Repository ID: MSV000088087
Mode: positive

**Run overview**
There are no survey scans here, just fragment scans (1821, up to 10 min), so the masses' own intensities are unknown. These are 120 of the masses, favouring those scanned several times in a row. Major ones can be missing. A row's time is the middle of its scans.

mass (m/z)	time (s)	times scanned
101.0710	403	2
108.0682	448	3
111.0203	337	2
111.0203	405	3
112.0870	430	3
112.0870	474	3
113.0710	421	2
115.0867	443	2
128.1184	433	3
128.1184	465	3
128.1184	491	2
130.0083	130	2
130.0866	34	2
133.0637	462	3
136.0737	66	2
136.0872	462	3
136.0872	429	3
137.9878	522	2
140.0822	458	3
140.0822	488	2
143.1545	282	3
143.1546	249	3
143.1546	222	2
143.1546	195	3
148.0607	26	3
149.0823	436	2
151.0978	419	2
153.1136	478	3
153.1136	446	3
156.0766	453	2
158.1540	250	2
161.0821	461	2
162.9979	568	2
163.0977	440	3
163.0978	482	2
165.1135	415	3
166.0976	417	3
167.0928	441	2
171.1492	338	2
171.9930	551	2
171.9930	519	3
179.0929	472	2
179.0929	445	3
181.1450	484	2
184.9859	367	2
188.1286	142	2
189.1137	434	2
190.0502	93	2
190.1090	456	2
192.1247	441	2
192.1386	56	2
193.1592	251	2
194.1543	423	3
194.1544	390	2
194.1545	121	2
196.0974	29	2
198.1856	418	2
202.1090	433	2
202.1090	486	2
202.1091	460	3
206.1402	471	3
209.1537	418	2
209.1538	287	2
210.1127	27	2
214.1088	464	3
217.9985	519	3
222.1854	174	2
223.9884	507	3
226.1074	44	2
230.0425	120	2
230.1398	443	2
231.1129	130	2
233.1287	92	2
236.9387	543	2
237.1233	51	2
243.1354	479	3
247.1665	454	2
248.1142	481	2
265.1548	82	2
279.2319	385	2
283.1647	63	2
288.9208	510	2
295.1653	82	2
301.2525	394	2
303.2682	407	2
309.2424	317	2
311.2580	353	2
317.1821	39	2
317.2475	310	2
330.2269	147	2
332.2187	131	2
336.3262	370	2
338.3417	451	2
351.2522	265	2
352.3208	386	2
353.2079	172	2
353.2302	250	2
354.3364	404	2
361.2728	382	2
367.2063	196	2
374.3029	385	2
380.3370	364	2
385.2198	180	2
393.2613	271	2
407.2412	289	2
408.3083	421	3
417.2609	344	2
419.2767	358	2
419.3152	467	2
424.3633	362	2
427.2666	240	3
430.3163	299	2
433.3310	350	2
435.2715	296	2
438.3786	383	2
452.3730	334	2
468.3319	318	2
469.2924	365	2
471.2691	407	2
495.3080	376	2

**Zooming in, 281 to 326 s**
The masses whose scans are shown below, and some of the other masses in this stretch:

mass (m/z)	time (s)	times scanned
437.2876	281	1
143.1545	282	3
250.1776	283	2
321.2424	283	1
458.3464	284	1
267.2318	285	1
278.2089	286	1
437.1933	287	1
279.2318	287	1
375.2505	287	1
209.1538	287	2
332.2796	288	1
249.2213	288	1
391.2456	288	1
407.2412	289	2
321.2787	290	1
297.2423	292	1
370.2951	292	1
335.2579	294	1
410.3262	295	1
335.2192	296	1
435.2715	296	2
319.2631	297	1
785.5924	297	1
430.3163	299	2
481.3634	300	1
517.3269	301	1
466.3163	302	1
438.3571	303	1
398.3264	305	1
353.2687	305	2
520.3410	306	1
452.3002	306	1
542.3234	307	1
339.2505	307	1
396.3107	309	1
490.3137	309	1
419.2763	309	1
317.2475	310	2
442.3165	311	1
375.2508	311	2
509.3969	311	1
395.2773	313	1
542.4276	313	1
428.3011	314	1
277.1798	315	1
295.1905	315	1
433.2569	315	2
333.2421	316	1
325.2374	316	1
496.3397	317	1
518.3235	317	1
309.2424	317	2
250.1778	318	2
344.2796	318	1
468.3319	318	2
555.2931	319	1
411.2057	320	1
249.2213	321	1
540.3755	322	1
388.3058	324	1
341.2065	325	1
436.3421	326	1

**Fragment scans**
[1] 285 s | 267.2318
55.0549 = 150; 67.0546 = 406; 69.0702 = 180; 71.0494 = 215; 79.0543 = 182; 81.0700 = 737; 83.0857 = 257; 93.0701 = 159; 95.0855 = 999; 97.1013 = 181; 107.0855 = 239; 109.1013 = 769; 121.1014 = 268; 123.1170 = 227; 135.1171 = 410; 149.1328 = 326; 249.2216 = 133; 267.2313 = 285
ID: Composition C17H31O2+; not identified further. Confidence 0.99.
Peak formulas, by exact mass:
  55.0549 C4H7+
  67.0546 C5H7+
  69.0702 C5H9+
  71.0494 C4H7O+
  79.0543 C6H7+
  81.0700 C6H9+
  83.0857 C6H11+
  93.0701 C7H9+
  95.0855 C7H11+
  97.1013 C7H13+
  107.0855 C8H11+
  109.1013 C8H13+
  121.1014 C9H13+
  123.1170 C9H15+
  135.1171 C10H15+
  149.1328 C11H17+
  249.2216 C17H29O+ (loss of H2O)
  267.2313 C17H31O2+ precursor

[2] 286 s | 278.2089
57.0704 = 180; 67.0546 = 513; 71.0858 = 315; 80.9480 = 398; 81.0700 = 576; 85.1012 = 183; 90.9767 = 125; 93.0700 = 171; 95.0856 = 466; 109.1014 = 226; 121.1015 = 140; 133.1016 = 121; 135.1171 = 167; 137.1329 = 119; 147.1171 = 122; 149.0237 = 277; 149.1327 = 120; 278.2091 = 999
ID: Composition C15H29NNaO2+; not identified further. Another ion of the same compound would help confirm this. Confidence 0.96.
Peak formulas, by exact mass:
  57.0704 C4H9+
  67.0546 C5H7+
  71.0858 C5H11+
  81.0700 C6H9+
  85.1012 C6H13+
  93.0700 C7H9+
  95.0856 C7H11+
  109.1014 C8H13+
  121.1015 C9H13+
  133.1016 C10H13+
  135.1171 C10H15+
  137.1329 C10H17+
  147.1171 C11H15+
  149.1327 C11H17+
  278.2091 C15H29NNaO2+ precursor

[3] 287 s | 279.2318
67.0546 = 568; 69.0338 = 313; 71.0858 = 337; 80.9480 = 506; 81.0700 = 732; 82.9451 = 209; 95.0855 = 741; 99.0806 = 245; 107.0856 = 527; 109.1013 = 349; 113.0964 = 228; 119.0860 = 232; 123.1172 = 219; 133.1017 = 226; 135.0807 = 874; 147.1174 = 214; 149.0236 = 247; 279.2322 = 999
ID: Composition C18H31O2+; not identified further. Confidence 1.00.
Peak formulas, by exact mass:
  67.0546 C5H7+
  69.0338 C4H5O+
  71.0858 C5H11+
  81.0700 C6H9+
  95.0855 C7H11+
  99.0806 C6H11O+
  107.0856 C8H11+
  109.1013 C8H13+
  113.0964 C7H13O+
  119.0860 C9H11+
  123.1172 C9H15+
  133.1017 C10H13+
  135.0807 C9H11O+
  147.1174 C11H15+
  279.2322 C18H31O2+ precursor

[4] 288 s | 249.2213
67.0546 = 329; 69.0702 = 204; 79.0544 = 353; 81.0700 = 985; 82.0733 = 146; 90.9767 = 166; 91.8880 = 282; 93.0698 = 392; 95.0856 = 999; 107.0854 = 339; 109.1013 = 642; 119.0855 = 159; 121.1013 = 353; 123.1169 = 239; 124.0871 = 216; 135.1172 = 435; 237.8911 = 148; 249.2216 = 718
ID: Composition C17H29O+; not identified further. Confidence 1.00.
Peak formulas, by exact mass:
  67.0546 C5H7+
  69.0702 C5H9+
  79.0544 C6H7+
  81.0700 C6H9+
  93.0698 C7H9+
  95.0856 C7H11+
  107.0854 C8H11+
  109.1013 C8H13+
  119.0855 C9H11+
  121.1013 C9H13+
  123.1169 C9H15+
  135.1172 C10H15+
  249.2216 C17H29O+ precursor

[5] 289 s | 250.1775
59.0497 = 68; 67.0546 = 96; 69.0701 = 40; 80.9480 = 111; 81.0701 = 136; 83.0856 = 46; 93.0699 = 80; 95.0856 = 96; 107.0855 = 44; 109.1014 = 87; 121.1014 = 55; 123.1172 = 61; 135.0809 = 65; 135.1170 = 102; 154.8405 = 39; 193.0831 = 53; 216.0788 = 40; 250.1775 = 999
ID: Composition C13H25NNaO2+; not identified further. Another ion of the same compound would help confirm this. Confidence 0.91.
Peak formulas, by exact mass:
  59.0497 C3H7O+
  67.0546 C5H7+
  69.0701 C5H9+
  81.0701 C6H9+
  83.0856 C6H11+
  93.0699 C7H9+
  95.0856 C7H11+
  107.0855 C8H11+
  109.1014 C8H13+
  121.1014 C9H13+
  123.1172 C9H15+
  135.0809 C9H11O+
  135.1170 C10H15+
  250.1775 C13H25NNaO2+ precursor

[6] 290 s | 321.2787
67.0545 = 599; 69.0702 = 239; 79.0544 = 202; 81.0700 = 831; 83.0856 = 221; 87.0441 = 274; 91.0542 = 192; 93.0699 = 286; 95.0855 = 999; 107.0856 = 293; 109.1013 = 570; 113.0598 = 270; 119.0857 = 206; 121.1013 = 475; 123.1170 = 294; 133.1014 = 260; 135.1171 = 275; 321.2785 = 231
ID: Composition C21H37O2+; not identified further. Confidence 1.00.
Peak formulas, by exact mass:
  67.0545 C5H7+
  69.0702 C5H9+
  79.0544 C6H7+
  81.0700 C6H9+
  83.0856 C6H11+
  87.0441 C4H7O2+
  91.0542 C7H7+
  93.0699 C7H9+
  95.0855 C7H11+
  107.0856 C8H11+
  109.1013 C8H13+
  113.0598 C6H9O2+
  119.0857 C9H11+
  121.1013 C9H13+
  123.1170 C9H15+
  133.1014 C10H13+
  135.1171 C10H15+
  321.2785 C21H37O2+ precursor

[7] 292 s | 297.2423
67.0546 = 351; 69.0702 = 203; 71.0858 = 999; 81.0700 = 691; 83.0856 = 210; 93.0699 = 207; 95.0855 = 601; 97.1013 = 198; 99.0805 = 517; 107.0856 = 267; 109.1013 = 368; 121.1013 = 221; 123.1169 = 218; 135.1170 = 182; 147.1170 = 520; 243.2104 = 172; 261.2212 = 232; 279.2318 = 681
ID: Composition C18H33O3+; not identified further. Confidence 1.00.
Peak formulas, by exact mass:
  67.0546 C5H7+
  69.0702 C5H9+
  71.0858 C5H11+
  81.0700 C6H9+
  83.0856 C6H11+
  93.0699 C7H9+
  95.0855 C7H11+
  97.1013 C7H13+
  99.0805 C6H11O+
  107.0856 C8H11+
  109.1013 C8H13+
  121.1013 C9H13+
  123.1169 C9H15+
  135.1170 C10H15+
  147.1170 C11H15+
  243.2104 C18H27+ (loss of 3 H2O)
  261.2212 C18H29O+ (loss of 2 H2O)
  279.2318 C18H31O2+ (loss of H2O)

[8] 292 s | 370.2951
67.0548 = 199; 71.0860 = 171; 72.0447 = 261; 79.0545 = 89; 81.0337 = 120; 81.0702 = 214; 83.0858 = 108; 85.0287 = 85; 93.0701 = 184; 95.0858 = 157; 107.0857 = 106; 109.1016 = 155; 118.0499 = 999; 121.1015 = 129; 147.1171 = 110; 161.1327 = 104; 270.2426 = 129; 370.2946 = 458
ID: Composition C21H40NO4+; not identified further. Confidence 0.99.
Peak formulas, by exact mass:
  67.0548 C5H7+
  71.0860 C5H11+
  72.0447 C3H6NO+
  79.0545 C6H7+
  81.0337 C5H5O+
  81.0702 C6H9+
  83.0858 C6H11+
  85.0287 C4H5O2+
  93.0701 C7H9+
  95.0858 C7H11+
  107.0857 C8H11+
  109.1016 C8H13+
  118.0499 C4H8NO3+
  121.1015 C9H13+
  147.1171 C11H15+
  161.1327 C12H17+
  270.2426 C16H32NO2+
  370.2946 C21H40NO4+ precursor

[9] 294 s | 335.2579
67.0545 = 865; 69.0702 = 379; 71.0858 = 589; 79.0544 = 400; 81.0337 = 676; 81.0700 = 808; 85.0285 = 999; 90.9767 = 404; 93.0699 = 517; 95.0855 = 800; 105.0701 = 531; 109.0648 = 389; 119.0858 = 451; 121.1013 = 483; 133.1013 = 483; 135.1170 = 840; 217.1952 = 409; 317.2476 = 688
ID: Composition C21H35O3+; not identified further. Confidence 1.00.
Peak formulas, by exact mass:
  67.0545 C5H7+
  69.0702 C5H9+
  71.0858 C5H11+
  79.0544 C6H7+
  81.0337 C5H5O+
  81.0700 C6H9+
  85.0285 C4H5O2+
  93.0699 C7H9+
  95.0855 C7H11+
  105.0701 C8H9+
  109.0648 C7H9O+
  119.0858 C9H11+
  121.1013 C9H13+
  133.1013 C10H13+
  135.1170 C10H15+
  217.1952 C16H25+
  317.2476 C21H33O2+ (loss of H2O)

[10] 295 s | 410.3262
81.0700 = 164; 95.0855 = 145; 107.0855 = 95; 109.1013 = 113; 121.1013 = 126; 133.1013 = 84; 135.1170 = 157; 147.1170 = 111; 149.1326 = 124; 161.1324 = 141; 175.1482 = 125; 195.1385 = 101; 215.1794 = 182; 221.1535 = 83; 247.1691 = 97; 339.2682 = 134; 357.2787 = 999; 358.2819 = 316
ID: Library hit: Deoxycholic acid; C24H40O4; [M+NH4]+; CC(CCC(=O)O)C1CCC2C3CCC4CC(O)CCC4(C)C3CC(O)C12C. The spectrum does not separate it from ChenoDeoxyCholic acid (CC(CCC(=O)O)C1CCC2C3C(O)CC4CC(O)CCC4(C)C3CCC12C).
Peak formulas, by exact mass:
  81.0700 C6H9+
  95.0855 C7H11+
  107.0855 C8H11+
  109.1013 C8H13+
  121.1013 C9H13+
  133.1013 C10H13+
  135.1170 C10H15+
  147.1170 C11H15+
  149.1326 C11H17+
  161.1324 C12H17+
  175.1482 C13H19+
  195.1385 C12H19O2+
  215.1794 C16H23+
  221.1535 C14H21O2+
  339.2682 C24H35O+
  357.2787 C24H37O2+ (loss of 2 H2O + NH3)

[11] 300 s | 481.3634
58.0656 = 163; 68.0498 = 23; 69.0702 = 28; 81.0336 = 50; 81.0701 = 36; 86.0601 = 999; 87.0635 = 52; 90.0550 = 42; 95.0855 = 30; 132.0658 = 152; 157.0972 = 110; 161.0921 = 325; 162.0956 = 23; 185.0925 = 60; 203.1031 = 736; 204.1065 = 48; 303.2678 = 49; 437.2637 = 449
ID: Best ion formula, uncertain: C27H49N2O5+. Another ion of the same compound would help confirm this. Confidence 0.54.
Peak formulas, by exact mass:
  58.0656 C3H8N+
  81.0336 C5H5O+
  86.0601 C4H8NO+
  90.0550 C3H8NO2+
  132.0658 C5H10NO3+
  157.0972 C7H13N2O2+
  161.0921 C6H13N2O3+
  185.0925 C8H13N2O3+
  203.1031 C8H15N2O4+
  303.2678 C21H35O+

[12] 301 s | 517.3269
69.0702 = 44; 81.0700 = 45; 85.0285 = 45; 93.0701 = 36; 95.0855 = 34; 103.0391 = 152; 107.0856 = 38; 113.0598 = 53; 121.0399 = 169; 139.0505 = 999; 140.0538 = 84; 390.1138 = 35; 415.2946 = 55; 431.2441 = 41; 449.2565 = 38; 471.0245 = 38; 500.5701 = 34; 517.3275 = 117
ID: Fragments with one fitting formula: 139.0505 C6H7N2O2+, 113.0598 C6H9O2+, 103.0391 C4H7O3+. Formula candidates: C29H45N2O6+ 0.39. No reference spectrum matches.

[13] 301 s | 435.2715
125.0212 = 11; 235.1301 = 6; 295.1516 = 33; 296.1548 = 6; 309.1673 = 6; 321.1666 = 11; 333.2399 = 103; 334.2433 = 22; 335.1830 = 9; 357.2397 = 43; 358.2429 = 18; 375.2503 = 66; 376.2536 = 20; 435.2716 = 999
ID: C23H40NaO6+; most likely C23H40O6 as [M+Na]+. No structure assigned. Confidence 0.96.
Peak formulas, by exact mass:
  125.0212 C4H6NaO3+
  235.1301 C12H20NaO3+
  295.1516 C14H24NaO5+
  309.1673 C15H26NaO5+
  321.1666 C16H26NaO5+
  333.2399 C19H34NaO3+
  335.1830 C17H28NaO5+
  357.2397 C21H34NaO3+ (loss of C2H6O3)
  375.2503 C21H36NaO4+ (loss of C2H4O2)
  435.2716 C23H40NaO6+ precursor

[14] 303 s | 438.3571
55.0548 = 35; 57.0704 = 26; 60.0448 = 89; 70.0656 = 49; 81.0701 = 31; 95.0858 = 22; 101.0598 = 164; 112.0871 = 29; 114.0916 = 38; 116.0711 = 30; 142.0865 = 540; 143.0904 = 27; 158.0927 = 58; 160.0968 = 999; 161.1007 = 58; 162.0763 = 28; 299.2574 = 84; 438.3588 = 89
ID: C26H48NO4+; most likely C26H47NO4 as [M+H]+. No structure assigned. Confidence 0.71.
Peak formulas, by exact mass:
  60.0448 C2H6NO+
  70.0656 C4H8N+
  101.0598 C5H9O2+
  142.0865 C7H12NO2+
  160.0968 C7H14NO3+
  299.2574 C18H35O3+
  438.3588 C26H48NO4+ precursor

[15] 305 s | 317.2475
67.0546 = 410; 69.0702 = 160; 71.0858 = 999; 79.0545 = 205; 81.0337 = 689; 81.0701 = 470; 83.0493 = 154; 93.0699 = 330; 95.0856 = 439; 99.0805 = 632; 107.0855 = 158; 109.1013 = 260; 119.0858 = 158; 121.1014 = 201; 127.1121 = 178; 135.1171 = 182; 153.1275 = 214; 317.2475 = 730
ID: Composition C21H33O2+; not identified further. May be an in-source fragment. Confidence 0.99.
Peak formulas, by exact mass:
  67.0546 C5H7+
  69.0702 C5H9+
  71.0858 C5H11+
  79.0545 C6H7+
  81.0337 C5H5O+
  81.0701 C6H9+
  83.0493 C5H7O+
  93.0699 C7H9+
  95.0856 C7H11+
  99.0805 C6H11O+
  107.0855 C8H11+
  109.1013 C8H13+
  119.0858 C9H11+
  121.1014 C9H13+
  127.1121 C8H15O+
  135.1171 C10H15+
  153.1275 C10H17O+
  317.2475 C21H33O2+ precursor

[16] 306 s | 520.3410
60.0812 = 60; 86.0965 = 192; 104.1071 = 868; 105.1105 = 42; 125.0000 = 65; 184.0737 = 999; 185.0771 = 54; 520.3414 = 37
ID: Level 3: LPC 18:2 | C26H50NO7P | [M+H]+.
Peak formulas, by exact mass:
  60.0812 C3H10N+
  86.0965 C5H12N+
  104.1071 C5H14NO+
  125.0000 C2H6O4P+
  184.0737 C5H15NO4P+
  520.3414 C26H51NO7P+ precursor

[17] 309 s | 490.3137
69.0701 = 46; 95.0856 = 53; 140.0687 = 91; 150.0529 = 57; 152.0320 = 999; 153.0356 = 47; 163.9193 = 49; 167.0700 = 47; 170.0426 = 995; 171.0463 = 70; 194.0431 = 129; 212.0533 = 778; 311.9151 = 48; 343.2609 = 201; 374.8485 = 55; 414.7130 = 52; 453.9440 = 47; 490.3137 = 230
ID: Best ion formula, uncertain: C26H45NNaO6+. Confidence 0.82.
Peak formulas, by exact mass:
  69.0701 C5H9+
  95.0856 C7H11+
  140.0687 C5H11NNaO2+
  150.0529 C6H9NNaO2+
  152.0320 C5H7NNaO3+
  167.0700 C9H11O3+
  170.0426 C5H9NNaO4+
  194.0431 C7H9NNaO4+
  212.0533 C7H11NNaO5+
  343.2609 C21H36NaO2+
  490.3137 C26H45NNaO6+ precursor

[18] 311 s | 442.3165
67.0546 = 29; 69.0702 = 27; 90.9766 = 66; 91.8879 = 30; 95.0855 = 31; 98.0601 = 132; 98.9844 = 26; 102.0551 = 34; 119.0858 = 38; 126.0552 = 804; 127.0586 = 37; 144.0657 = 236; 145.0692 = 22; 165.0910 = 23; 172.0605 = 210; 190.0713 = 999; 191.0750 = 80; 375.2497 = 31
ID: Composition C24H44NO6+; not identified further. Confidence 0.92.
Peak formulas, by exact mass:
  98.0601 C5H8NO+
  126.0552 C6H8NO2+
  144.0657 C6H10NO3+
  172.0605 C7H10NO4+
  190.0713 C7H12NO5+

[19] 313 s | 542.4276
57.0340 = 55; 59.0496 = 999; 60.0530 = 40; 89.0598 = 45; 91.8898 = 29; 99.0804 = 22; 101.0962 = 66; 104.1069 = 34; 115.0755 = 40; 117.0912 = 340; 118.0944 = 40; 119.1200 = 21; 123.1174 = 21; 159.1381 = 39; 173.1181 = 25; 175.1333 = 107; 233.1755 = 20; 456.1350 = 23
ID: C27H60NO9+; most likely C27H56O9 as [M+NH4]+. No structure assigned. Confidence 0.95.
Chance of each structure for C27H56O9 [M+NH4]+:
  0.21 CCCOC(C)COC(C)COC(C)COC(C)COC(C)COC(C)COC(C)COC(C)CO
  0.15 CC(O)COC(C)COC(C)COC(C)COC(C)COC(C)COC(C)COC(C)COC(C)C (in silico)
  0.64 none of these
Peak formulas, by exact mass:
  57.0340 C3H5O+
  59.0496 C3H7O+
  89.0598 C4H9O2+
  101.0962 C6H13O+
  115.0755 C6H11O2+
  117.0912 C6H13O2+
  175.1333 C9H19O3+

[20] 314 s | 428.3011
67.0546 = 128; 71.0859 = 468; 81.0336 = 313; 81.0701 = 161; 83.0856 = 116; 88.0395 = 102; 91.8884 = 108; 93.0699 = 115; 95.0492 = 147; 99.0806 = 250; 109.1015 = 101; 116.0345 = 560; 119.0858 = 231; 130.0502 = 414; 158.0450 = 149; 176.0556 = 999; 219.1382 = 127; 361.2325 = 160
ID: Best ion formula, uncertain: C23H42NO6+. Confidence 0.60.
Chance of each structure for C23H41NO6 [M+H]+:
  0.14 CCCCCCCCCCCCCCCCC(=O)N(C(C)=O)C(CC(=O)O)C(=O)O (in silico)
  0.86 none of these
Peak formulas, by exact mass:
  67.0546 C5H7+
  71.0859 C5H11+
  81.0336 C5H5O+
  81.0701 C6H9+
  83.0856 C6H11+
  88.0395 C3H6NO2+
  93.0699 C7H9+
  95.0492 C6H7O+
  99.0806 C6H11O+
  109.1015 C8H13+
  116.0345 C4H6NO3+
  119.0858 C9H11+
  130.0502 C5H8NO3+
  158.0450 C6H8NO4+
  176.0556 C6H10NO5+
  219.1382 C14H19O2+

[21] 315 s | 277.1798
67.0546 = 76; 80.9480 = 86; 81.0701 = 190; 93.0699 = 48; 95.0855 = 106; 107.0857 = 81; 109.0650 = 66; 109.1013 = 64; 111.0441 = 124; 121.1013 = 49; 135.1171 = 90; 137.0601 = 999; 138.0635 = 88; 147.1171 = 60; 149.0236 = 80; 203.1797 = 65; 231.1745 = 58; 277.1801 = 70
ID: Composition C17H25O3+; not identified further. Confidence 1.00.
Peak formulas, by exact mass:
  67.0546 C5H7+
  81.0701 C6H9+
  93.0699 C7H9+
  95.0855 C7H11+
  107.0857 C8H11+
  109.0650 C7H9O+
  109.1013 C8H13+
  111.0441 C6H7O2+
  121.1013 C9H13+
  135.1171 C10H15+
  137.0601 C8H9O2+
  147.1171 C11H15+
  149.0236 C8H5O3+
  203.1797 C15H23+ (loss of C2H2O3)
  231.1745 C16H23O+ (loss of CH2O2)
  277.1801 C17H25O3+ precursor

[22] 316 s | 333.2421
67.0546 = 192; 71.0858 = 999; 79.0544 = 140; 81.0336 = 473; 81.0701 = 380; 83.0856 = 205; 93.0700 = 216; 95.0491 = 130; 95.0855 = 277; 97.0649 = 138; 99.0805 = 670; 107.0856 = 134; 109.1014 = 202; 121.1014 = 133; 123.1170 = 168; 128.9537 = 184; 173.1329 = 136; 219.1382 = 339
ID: Composition C21H33O3+; not identified further. Confidence 0.98.
Peak formulas, by exact mass:
  67.0546 C5H7+
  71.0858 C5H11+
  79.0544 C6H7+
  81.0336 C5H5O+
  81.0701 C6H9+
  83.0856 C6H11+
  93.0700 C7H9+
  95.0491 C6H7O+
  95.0855 C7H11+
  97.0649 C6H9O+
  99.0805 C6H11O+
  107.0856 C8H11+
  109.1014 C8H13+
  121.1014 C9H13+
  123.1170 C9H15+
  173.1329 C13H17+
  219.1382 C14H19O2+

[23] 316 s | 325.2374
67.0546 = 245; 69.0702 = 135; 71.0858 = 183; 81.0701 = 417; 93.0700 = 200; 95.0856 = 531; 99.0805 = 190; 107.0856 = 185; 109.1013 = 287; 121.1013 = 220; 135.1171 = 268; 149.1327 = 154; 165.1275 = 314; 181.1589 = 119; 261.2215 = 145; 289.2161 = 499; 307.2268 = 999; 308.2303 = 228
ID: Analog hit: 8-hydroxy-8-(3-octyloxiran-2-yl)octanoic acid | CCCCCCCCC1OC1C(O)CCCCCCC(=O)O | [M+H-H2O]+ | delta +27.9949 | +CO. Ion formula C19H33O4+. The formula is firmer than the structure.
Peak formulas, by exact mass:
  67.0546 C5H7+
  69.0702 C5H9+
  71.0858 C5H11+
  81.0701 C6H9+
  93.0700 C7H9+
  95.0856 C7H11+
  99.0805 C6H11O+
  107.0856 C8H11+
  109.1013 C8H13+
  121.1013 C9H13+
  135.1171 C10H15+
  149.1327 C11H17+
  165.1275 C11H17O+
  261.2215 C18H29O+ (loss of CH2O2 + H2O)
  289.2161 C19H29O2+ (loss of 2 H2O)
  307.2268 C19H31O3+ (loss of H2O)

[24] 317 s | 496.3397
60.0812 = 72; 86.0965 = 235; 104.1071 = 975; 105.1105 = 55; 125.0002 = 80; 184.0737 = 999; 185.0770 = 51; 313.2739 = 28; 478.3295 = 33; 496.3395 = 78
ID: LPC 16:0, C24H50NO7P, [M+H]+; lysophosphatidylcholine by its class-specific fragments.
Peak formulas, by exact mass:
  60.0812 C3H10N+
  86.0965 C5H12N+
  104.1071 C5H14NO+
  125.0002 C2H6O4P+
  184.0737 C5H15NO4P+
  496.3395 C24H51NO7P+ precursor

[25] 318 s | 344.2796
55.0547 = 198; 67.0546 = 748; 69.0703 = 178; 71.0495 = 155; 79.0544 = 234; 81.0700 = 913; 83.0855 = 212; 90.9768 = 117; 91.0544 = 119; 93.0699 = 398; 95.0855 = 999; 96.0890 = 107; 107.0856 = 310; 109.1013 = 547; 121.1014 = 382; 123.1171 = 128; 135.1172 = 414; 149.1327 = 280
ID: Composition C19H38NO4+; not identified further. Confidence 1.00.
Peak formulas, by exact mass:
  55.0547 C4H7+
  67.0546 C5H7+
  69.0703 C5H9+
  71.0495 C4H7O+
  79.0544 C6H7+
  81.0700 C6H9+
  83.0855 C6H11+
  91.0544 C7H7+
  93.0699 C7H9+
  95.0855 C7H11+
  107.0856 C8H11+
  109.1013 C8H13+
  121.1014 C9H13+
  123.1171 C9H15+
  135.1172 C10H15+
  149.1327 C11H17+

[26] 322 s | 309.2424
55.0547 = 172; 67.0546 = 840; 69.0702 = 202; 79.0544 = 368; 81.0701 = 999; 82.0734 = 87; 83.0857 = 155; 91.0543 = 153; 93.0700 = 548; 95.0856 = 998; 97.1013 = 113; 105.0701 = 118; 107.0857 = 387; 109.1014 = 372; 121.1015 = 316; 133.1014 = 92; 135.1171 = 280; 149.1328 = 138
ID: Composition C19H33O3+; not identified further. Confidence 1.00.
Peak formulas, by exact mass:
  55.0547 C4H7+
  67.0546 C5H7+
  69.0702 C5H9+
  79.0544 C6H7+
  81.0701 C6H9+
  83.0857 C6H11+
  91.0543 C7H7+
  93.0700 C7H9+
  95.0856 C7H11+
  97.1013 C7H13+
  105.0701 C8H9+
  107.0857 C8H11+
  109.1014 C8H13+
  121.1015 C9H13+
  133.1014 C10H13+
  135.1171 C10H15+
  149.1328 C11H17+

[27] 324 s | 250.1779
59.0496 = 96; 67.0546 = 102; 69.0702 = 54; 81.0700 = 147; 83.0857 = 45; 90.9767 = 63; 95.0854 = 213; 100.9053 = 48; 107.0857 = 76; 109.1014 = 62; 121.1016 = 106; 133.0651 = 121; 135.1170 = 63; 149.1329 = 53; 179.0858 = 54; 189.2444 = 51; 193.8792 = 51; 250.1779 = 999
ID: Composition C13H25NNaO2+; not identified further. Another ion of the same compound would help confirm this. Confidence 0.98.
Peak formulas, by exact mass:
  59.0496 C3H7O+
  67.0546 C5H7+
  69.0702 C5H9+
  81.0700 C6H9+
  83.0857 C6H11+
  95.0854 C7H11+
  107.0857 C8H11+
  109.1014 C8H13+
  121.1016 C9H13+
  135.1170 C10H15+
  149.1329 C11H17+
  250.1779 C13H25NNaO2+ precursor

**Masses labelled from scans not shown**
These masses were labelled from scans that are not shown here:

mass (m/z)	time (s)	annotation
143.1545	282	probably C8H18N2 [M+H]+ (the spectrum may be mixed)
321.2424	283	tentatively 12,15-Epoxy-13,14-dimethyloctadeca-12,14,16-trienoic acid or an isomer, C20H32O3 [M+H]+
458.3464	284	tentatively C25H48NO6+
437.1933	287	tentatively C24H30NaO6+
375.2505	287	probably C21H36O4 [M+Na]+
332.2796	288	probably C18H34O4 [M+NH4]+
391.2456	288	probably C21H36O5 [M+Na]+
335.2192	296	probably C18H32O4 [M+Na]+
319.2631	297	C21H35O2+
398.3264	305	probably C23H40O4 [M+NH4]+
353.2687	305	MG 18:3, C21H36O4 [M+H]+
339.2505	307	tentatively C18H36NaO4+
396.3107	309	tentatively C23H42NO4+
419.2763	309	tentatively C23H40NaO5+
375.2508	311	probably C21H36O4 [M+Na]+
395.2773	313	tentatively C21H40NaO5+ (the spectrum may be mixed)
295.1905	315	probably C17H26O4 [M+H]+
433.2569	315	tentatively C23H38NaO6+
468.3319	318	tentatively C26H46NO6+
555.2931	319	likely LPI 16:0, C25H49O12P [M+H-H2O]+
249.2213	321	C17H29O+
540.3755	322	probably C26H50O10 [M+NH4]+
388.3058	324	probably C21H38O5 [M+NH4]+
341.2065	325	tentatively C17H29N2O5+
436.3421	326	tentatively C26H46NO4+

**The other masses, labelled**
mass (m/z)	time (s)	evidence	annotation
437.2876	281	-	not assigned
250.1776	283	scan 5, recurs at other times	probably C13H25NNaO2+ (perhaps background, or a peak's tail)
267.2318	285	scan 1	C17H31O2+
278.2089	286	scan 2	probably C15H29NNaO2+
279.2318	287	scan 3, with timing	probably [M+H-2H2O]+ of the molecule that gives 332.2796 (C18H34O4)
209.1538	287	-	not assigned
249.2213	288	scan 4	C17H29O+
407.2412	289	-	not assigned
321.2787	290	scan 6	C21H37O2+
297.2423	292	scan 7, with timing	probably [M+H-H2O]+ of the molecule that gives 332.2796 (C18H34O4)
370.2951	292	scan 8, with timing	probably [M+NH4]+ of the molecule that gives 375.2505 (C21H36O4)
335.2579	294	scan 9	C21H35O3+
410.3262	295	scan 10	putatively Deoxycholic acid or an isomer, C24H40O4 [M+NH4]+
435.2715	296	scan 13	probably C23H40O6 [M+Na]+
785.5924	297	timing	probably [2M+H]+ of the molecule that gives 410.3262 (putatively Deoxycholic acid or an isomer)
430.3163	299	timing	probably [M+NH4]+ of the molecule that gives 435.2715 (C23H40O6)
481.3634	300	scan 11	tentatively C27H49N2O5+
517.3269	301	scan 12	not assigned
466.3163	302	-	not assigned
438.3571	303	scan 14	probably C26H47NO4 [M+H]+
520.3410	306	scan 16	LPC 18:2, C26H50NO7P [M+H]+
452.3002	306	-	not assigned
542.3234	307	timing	probably [M+Na]+ of the molecule that gives 520.3410 (LPC 18:2)
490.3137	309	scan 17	tentatively C26H45NNaO6+
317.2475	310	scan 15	C21H33O2+
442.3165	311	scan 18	C24H44NO6+
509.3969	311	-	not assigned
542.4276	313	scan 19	probably C27H56O9 [M+NH4]+
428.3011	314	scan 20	tentatively C23H42NO6+
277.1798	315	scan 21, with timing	probably [M+H-H2O]+ of the molecule that gives 295.1905 (C17H26O4)
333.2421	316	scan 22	C21H33O3+
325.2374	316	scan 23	C19H33O4+
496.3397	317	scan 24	LPC 16:0, C24H50NO7P [M+H]+
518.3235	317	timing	probably [M+Na]+ of the molecule that gives 496.3397 (LPC 16:0)
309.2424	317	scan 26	C19H33O3+
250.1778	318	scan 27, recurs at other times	probably C13H25NNaO2+ (perhaps background, or a peak's tail)
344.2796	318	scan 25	C19H38NO4+
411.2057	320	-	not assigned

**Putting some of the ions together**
- At 287 s, 2 masses probably come from one molecule, C21H36O4: 375.2505 [M+Na]+ and 370.2951 [M+NH4]+.
- At 288 s, 3 masses probably come from one molecule, C18H34O4: 332.2796 [M+NH4]+, 297.2423 [M+H-H2O]+ and 279.2318 [M+H-2H2O]+.
- At 295 s, 2 masses probably come from one molecule, putatively Deoxycholic acid or an isomer (C24H40O4): 410.3262 [M+NH4]+ and 785.5924 [2M+H]+.
- At 296 s, 2 masses probably come from one molecule, C23H40O6: 435.2715 [M+Na]+ and 430.3163 [M+NH4]+.
- At 306 s, 2 masses probably come from one molecule, LPC 18:2 (C26H50NO7P): 520.3410 [M+H]+ and 542.3234 [M+Na]+.
- At 315 s, 2 masses probably come from one molecule, C17H26O4: 295.1905 [M+H]+ and 277.1798 [M+H-H2O]+.
- At 317 s, 2 masses probably come from one molecule, LPC 16:0 (C24H50NO7P): 496.3397 [M+H]+ and 518.3235 [M+Na]+.